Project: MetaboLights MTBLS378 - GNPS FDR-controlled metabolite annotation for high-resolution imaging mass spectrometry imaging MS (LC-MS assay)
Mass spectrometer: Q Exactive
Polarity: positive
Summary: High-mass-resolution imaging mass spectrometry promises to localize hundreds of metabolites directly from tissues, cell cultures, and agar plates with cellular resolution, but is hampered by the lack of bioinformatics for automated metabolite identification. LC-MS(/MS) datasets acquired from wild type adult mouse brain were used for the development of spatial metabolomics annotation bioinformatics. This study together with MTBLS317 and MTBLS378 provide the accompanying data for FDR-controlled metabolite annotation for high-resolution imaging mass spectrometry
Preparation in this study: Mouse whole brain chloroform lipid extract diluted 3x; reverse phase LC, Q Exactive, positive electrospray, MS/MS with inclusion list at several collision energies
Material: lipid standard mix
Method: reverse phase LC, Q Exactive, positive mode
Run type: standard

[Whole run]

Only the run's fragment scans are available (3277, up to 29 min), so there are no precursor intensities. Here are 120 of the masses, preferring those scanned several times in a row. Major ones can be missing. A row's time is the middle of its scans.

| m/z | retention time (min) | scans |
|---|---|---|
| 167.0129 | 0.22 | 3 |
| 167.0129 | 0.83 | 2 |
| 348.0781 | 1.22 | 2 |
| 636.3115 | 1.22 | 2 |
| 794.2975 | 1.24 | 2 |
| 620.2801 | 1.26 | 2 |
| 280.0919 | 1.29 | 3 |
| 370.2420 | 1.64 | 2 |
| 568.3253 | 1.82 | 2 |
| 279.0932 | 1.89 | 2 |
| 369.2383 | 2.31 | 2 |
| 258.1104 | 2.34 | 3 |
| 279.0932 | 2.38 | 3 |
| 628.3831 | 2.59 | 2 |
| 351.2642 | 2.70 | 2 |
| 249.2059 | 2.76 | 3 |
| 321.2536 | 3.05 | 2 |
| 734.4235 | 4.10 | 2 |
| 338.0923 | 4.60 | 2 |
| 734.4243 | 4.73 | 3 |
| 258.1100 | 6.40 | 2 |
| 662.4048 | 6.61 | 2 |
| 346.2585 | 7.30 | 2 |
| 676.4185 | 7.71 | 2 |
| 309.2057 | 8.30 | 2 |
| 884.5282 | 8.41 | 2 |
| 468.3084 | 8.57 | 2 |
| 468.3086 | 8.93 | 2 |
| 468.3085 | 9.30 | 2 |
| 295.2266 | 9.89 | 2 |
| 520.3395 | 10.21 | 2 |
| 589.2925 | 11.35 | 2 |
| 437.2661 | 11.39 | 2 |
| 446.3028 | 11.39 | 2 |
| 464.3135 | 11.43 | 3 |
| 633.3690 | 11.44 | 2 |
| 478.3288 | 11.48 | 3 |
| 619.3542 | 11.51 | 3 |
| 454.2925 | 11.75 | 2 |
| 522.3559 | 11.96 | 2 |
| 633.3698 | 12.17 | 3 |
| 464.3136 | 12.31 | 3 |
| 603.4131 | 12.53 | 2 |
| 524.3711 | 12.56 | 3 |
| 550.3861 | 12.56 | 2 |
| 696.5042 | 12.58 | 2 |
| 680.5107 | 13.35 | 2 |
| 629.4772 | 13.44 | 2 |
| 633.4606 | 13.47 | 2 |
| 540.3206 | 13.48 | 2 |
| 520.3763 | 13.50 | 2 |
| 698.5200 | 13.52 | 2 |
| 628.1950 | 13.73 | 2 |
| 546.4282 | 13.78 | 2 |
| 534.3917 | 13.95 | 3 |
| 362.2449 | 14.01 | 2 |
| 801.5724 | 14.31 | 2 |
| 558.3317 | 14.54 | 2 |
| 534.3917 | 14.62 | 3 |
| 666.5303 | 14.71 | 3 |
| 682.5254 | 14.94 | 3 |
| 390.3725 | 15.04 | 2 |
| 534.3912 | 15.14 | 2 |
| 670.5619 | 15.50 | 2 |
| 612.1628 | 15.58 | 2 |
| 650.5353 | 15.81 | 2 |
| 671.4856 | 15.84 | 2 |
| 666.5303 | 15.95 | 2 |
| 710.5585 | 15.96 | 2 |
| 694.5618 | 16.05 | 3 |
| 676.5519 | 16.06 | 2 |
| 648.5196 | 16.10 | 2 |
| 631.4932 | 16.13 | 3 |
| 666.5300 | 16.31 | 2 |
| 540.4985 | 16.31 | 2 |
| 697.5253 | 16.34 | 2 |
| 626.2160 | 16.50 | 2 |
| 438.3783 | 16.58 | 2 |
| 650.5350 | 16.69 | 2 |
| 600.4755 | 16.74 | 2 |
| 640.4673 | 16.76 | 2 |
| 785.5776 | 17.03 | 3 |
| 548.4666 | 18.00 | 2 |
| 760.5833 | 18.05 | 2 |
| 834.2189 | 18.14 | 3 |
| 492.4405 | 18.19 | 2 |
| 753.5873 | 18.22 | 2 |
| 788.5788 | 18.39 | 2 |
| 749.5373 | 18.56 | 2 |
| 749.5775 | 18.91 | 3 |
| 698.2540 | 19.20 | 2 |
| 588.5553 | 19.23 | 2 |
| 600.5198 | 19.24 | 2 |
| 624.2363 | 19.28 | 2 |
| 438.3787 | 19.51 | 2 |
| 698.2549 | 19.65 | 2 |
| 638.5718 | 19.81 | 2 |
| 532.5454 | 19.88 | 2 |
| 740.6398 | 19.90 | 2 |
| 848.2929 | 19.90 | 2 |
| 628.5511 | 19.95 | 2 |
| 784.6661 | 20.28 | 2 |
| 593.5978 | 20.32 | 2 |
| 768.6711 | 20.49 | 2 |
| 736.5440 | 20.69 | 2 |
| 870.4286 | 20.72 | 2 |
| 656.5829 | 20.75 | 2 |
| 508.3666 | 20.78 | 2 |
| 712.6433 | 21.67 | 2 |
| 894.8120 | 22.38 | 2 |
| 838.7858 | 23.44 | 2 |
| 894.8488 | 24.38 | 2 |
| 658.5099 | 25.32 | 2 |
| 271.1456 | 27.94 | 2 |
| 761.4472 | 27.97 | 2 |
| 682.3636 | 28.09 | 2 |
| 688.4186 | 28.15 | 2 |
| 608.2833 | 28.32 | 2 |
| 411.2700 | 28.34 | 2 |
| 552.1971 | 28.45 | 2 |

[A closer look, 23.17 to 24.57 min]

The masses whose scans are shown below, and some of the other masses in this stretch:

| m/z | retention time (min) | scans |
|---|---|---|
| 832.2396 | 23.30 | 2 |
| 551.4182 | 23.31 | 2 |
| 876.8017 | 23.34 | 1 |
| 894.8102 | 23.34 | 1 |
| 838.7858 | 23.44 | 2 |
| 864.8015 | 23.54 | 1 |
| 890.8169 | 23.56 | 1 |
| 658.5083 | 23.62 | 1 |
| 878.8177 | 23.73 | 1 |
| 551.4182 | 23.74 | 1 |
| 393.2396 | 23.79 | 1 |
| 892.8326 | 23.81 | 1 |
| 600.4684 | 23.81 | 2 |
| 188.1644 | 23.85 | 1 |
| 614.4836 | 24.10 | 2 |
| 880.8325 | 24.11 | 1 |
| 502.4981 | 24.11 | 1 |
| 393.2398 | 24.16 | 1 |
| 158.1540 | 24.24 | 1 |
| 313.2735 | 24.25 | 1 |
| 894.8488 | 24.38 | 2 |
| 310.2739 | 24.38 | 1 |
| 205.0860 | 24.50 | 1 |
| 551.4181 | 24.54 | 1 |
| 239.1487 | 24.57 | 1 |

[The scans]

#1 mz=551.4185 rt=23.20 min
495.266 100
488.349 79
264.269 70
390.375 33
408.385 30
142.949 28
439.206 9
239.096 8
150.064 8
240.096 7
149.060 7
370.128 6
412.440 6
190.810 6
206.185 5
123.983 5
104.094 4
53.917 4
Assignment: Ion formula probably C28H60N2O6P+.

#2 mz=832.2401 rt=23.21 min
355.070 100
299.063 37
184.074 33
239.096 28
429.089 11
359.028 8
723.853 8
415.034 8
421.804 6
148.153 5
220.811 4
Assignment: Reads as siloxane background ion. Estimated probability 0.95.

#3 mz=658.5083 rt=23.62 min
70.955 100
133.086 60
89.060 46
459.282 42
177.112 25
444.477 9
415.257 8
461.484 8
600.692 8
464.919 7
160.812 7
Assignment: Low-mass fragments fit 133.086 C6H13O3+, 89.060 C4H9O2+. Often a marker: 133.086 (polyethylene glycol unit), 89.060 (polyethylene glycol unit); isomers are possible. No formula scored well. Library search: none.

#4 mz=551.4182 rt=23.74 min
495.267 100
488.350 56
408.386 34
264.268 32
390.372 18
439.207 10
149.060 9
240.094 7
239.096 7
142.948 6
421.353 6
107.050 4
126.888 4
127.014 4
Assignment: Ion formula probably C28H60N2O6P+.

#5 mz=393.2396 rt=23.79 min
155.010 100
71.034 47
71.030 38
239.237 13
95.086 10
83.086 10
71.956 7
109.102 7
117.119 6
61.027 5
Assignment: Ion formula probably C19H38O6P+. Estimated probability 0.82.
Assigned peaks: 239.237 C16H31O+ | 155.010 C3H8O5P+ | 109.102 C8H13+ | 95.086 C7H11+ | 83.086 C6H11+

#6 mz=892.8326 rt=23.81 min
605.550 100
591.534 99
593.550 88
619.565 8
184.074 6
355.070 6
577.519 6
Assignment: Lipid: TG 53:1 (C56H106O6, [M+NH4]+). Only the total of carbons and double bonds is known.
Assigned peaks: 605.550 C39H73O4+ | 593.550 C38H73O4+ | 591.534 C38H71O4+ | 577.519 C37H69O4+

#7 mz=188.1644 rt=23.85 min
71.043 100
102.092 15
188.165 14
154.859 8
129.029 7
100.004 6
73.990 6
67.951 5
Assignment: Composition C10H22NO2+; not identified further. A better scan would help confirm this. Much of the strong signal is not assigned to this ion.

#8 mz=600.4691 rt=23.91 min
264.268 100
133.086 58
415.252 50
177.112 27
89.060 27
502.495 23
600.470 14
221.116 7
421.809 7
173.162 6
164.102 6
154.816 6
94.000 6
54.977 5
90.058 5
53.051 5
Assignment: Composition C30H66NO10+; not identified further. A better scan would help confirm this. Estimated probability 0.97.
Assigned peaks: 600.470 C30H66NO10+ precursor | 264.268 C18H34N+ | 177.112 C8H17O4+ | 133.086 C6H13O3+ | 89.060 C4H9O2+

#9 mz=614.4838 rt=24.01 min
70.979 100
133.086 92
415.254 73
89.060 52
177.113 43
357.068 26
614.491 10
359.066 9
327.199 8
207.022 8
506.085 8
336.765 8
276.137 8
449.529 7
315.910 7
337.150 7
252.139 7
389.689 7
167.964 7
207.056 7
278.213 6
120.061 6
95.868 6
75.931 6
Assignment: Ion formula probably C31H68NO10+. Estimated probability 0.57.
Assigned peaks: 614.491 C31H68NO10+ precursor | 415.254 C18H39O10+ | 278.213 C17H28NO2+ | 177.113 C8H17O4+ | 133.086 C6H13O3+ | 89.060 C4H9O2+
Possible structures for C31H64O10 [M+NH4]+ (probability): 0.13 CCCCCCCCCCCCCOCCOCCOCCOCCOCCOCCOCCOCCOCCO | 0.87 something else

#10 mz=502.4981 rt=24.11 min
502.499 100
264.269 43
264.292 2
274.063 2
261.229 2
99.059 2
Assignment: Composition C34H64NO+; not identified further. Another ion of the same compound would help confirm this. Estimated probability 0.96.
Assigned peaks: 502.499 C34H64NO+ precursor | 264.269 C18H34N+

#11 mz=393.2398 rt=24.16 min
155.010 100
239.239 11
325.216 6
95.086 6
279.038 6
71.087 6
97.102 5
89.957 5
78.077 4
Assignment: Ion formula probably C19H38O6P+. Estimated probability 0.71.
Assigned peaks: 155.010 C3H8O5P+ | 97.102 C7H13+ | 95.086 C7H11+ | 71.087 C5H11+

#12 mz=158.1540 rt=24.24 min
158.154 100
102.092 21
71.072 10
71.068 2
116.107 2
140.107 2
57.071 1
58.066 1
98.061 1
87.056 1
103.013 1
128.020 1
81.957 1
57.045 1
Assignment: Likely formula C9H19NO ([M+H]+, ion C9H20NO+). A better scan would help confirm this. Estimated probability 0.89.
Assigned peaks: 158.154 C9H20NO+ precursor | 116.107 C6H14NO+ loss of C3H6 | 102.092 C5H12NO+ loss of C4H8 | 58.066 C3H8N+ | 57.071 C4H9+
Possible structures for C9H19NO [M+H]+ (probability): 0.13 N,N-dibutylformamide, CCCCN(C=O)CCCC | 0.07 N-tert-butyl-2,2-dimethylpropanamide, CC(C)(C)NC(=O)C(C)(C)C | 0.80 something else

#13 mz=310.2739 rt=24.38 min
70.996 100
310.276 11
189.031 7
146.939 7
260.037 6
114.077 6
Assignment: Ion formula probably C19H36NO2+. Much of the strong signal is not assigned to this ion.

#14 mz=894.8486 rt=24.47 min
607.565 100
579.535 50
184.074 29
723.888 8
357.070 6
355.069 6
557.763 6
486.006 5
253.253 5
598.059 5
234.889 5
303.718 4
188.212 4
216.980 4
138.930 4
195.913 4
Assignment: Level 3: TG 53:0 | C56H108O6 | [M+NH4]+.
Assigned peaks: 607.565 C39H75O4+ | 579.535 C37H71O4+ | 253.253 C17H33O+

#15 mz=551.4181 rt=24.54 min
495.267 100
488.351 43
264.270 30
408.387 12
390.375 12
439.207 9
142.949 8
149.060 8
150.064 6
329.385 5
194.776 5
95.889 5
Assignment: Ion formula probably C28H60N2O6P+.

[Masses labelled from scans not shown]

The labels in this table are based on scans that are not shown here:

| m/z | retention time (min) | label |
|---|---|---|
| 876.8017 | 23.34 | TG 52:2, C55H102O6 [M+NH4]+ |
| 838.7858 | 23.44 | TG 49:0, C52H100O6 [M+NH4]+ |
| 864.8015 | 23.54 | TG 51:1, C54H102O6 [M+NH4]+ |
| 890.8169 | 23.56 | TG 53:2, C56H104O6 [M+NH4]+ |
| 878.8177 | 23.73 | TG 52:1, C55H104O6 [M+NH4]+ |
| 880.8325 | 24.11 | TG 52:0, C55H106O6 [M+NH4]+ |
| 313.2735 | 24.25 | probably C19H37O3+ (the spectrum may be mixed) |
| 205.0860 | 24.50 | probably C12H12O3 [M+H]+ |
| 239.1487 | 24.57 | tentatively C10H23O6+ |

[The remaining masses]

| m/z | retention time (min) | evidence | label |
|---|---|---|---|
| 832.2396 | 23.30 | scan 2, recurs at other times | probably a siloxane background ion (perhaps background, or a peak's tail) |
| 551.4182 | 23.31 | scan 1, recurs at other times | tentatively C28H60N2O6P+ (perhaps background, or a peak's tail) |
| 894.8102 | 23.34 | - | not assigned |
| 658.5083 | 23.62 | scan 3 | not assigned |
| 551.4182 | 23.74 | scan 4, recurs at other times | tentatively C28H60N2O6P+ (perhaps background, or a peak's tail) |
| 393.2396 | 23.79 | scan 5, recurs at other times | tentatively C19H38O6P+ (perhaps background, or a peak's tail) |
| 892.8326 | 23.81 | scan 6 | TG 53:1, C56H106O6 [M+NH4]+ |
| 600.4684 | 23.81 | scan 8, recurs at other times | probably C30H66NO10+ (perhaps background, or a peak's tail) |
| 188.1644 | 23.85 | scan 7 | probably C10H22NO2+ (the spectrum may be mixed) |
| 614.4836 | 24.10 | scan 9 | tentatively C31H68NO10+ |
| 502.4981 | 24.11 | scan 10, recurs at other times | probably C34H64NO+ (perhaps background, or a peak's tail) |
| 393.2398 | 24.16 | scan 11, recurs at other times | tentatively C19H38O6P+ (perhaps background, or a peak's tail) |
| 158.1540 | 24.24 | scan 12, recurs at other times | probably C9H19NO [M+H]+ (perhaps background, or a peak's tail) |
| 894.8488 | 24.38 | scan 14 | TG 53:0, C56H108O6 [M+NH4]+ |
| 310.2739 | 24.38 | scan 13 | tentatively C19H36NO2+ (the spectrum may be mixed) |
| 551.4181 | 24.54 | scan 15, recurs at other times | tentatively C28H60N2O6P+ (perhaps background, or a peak's tail) |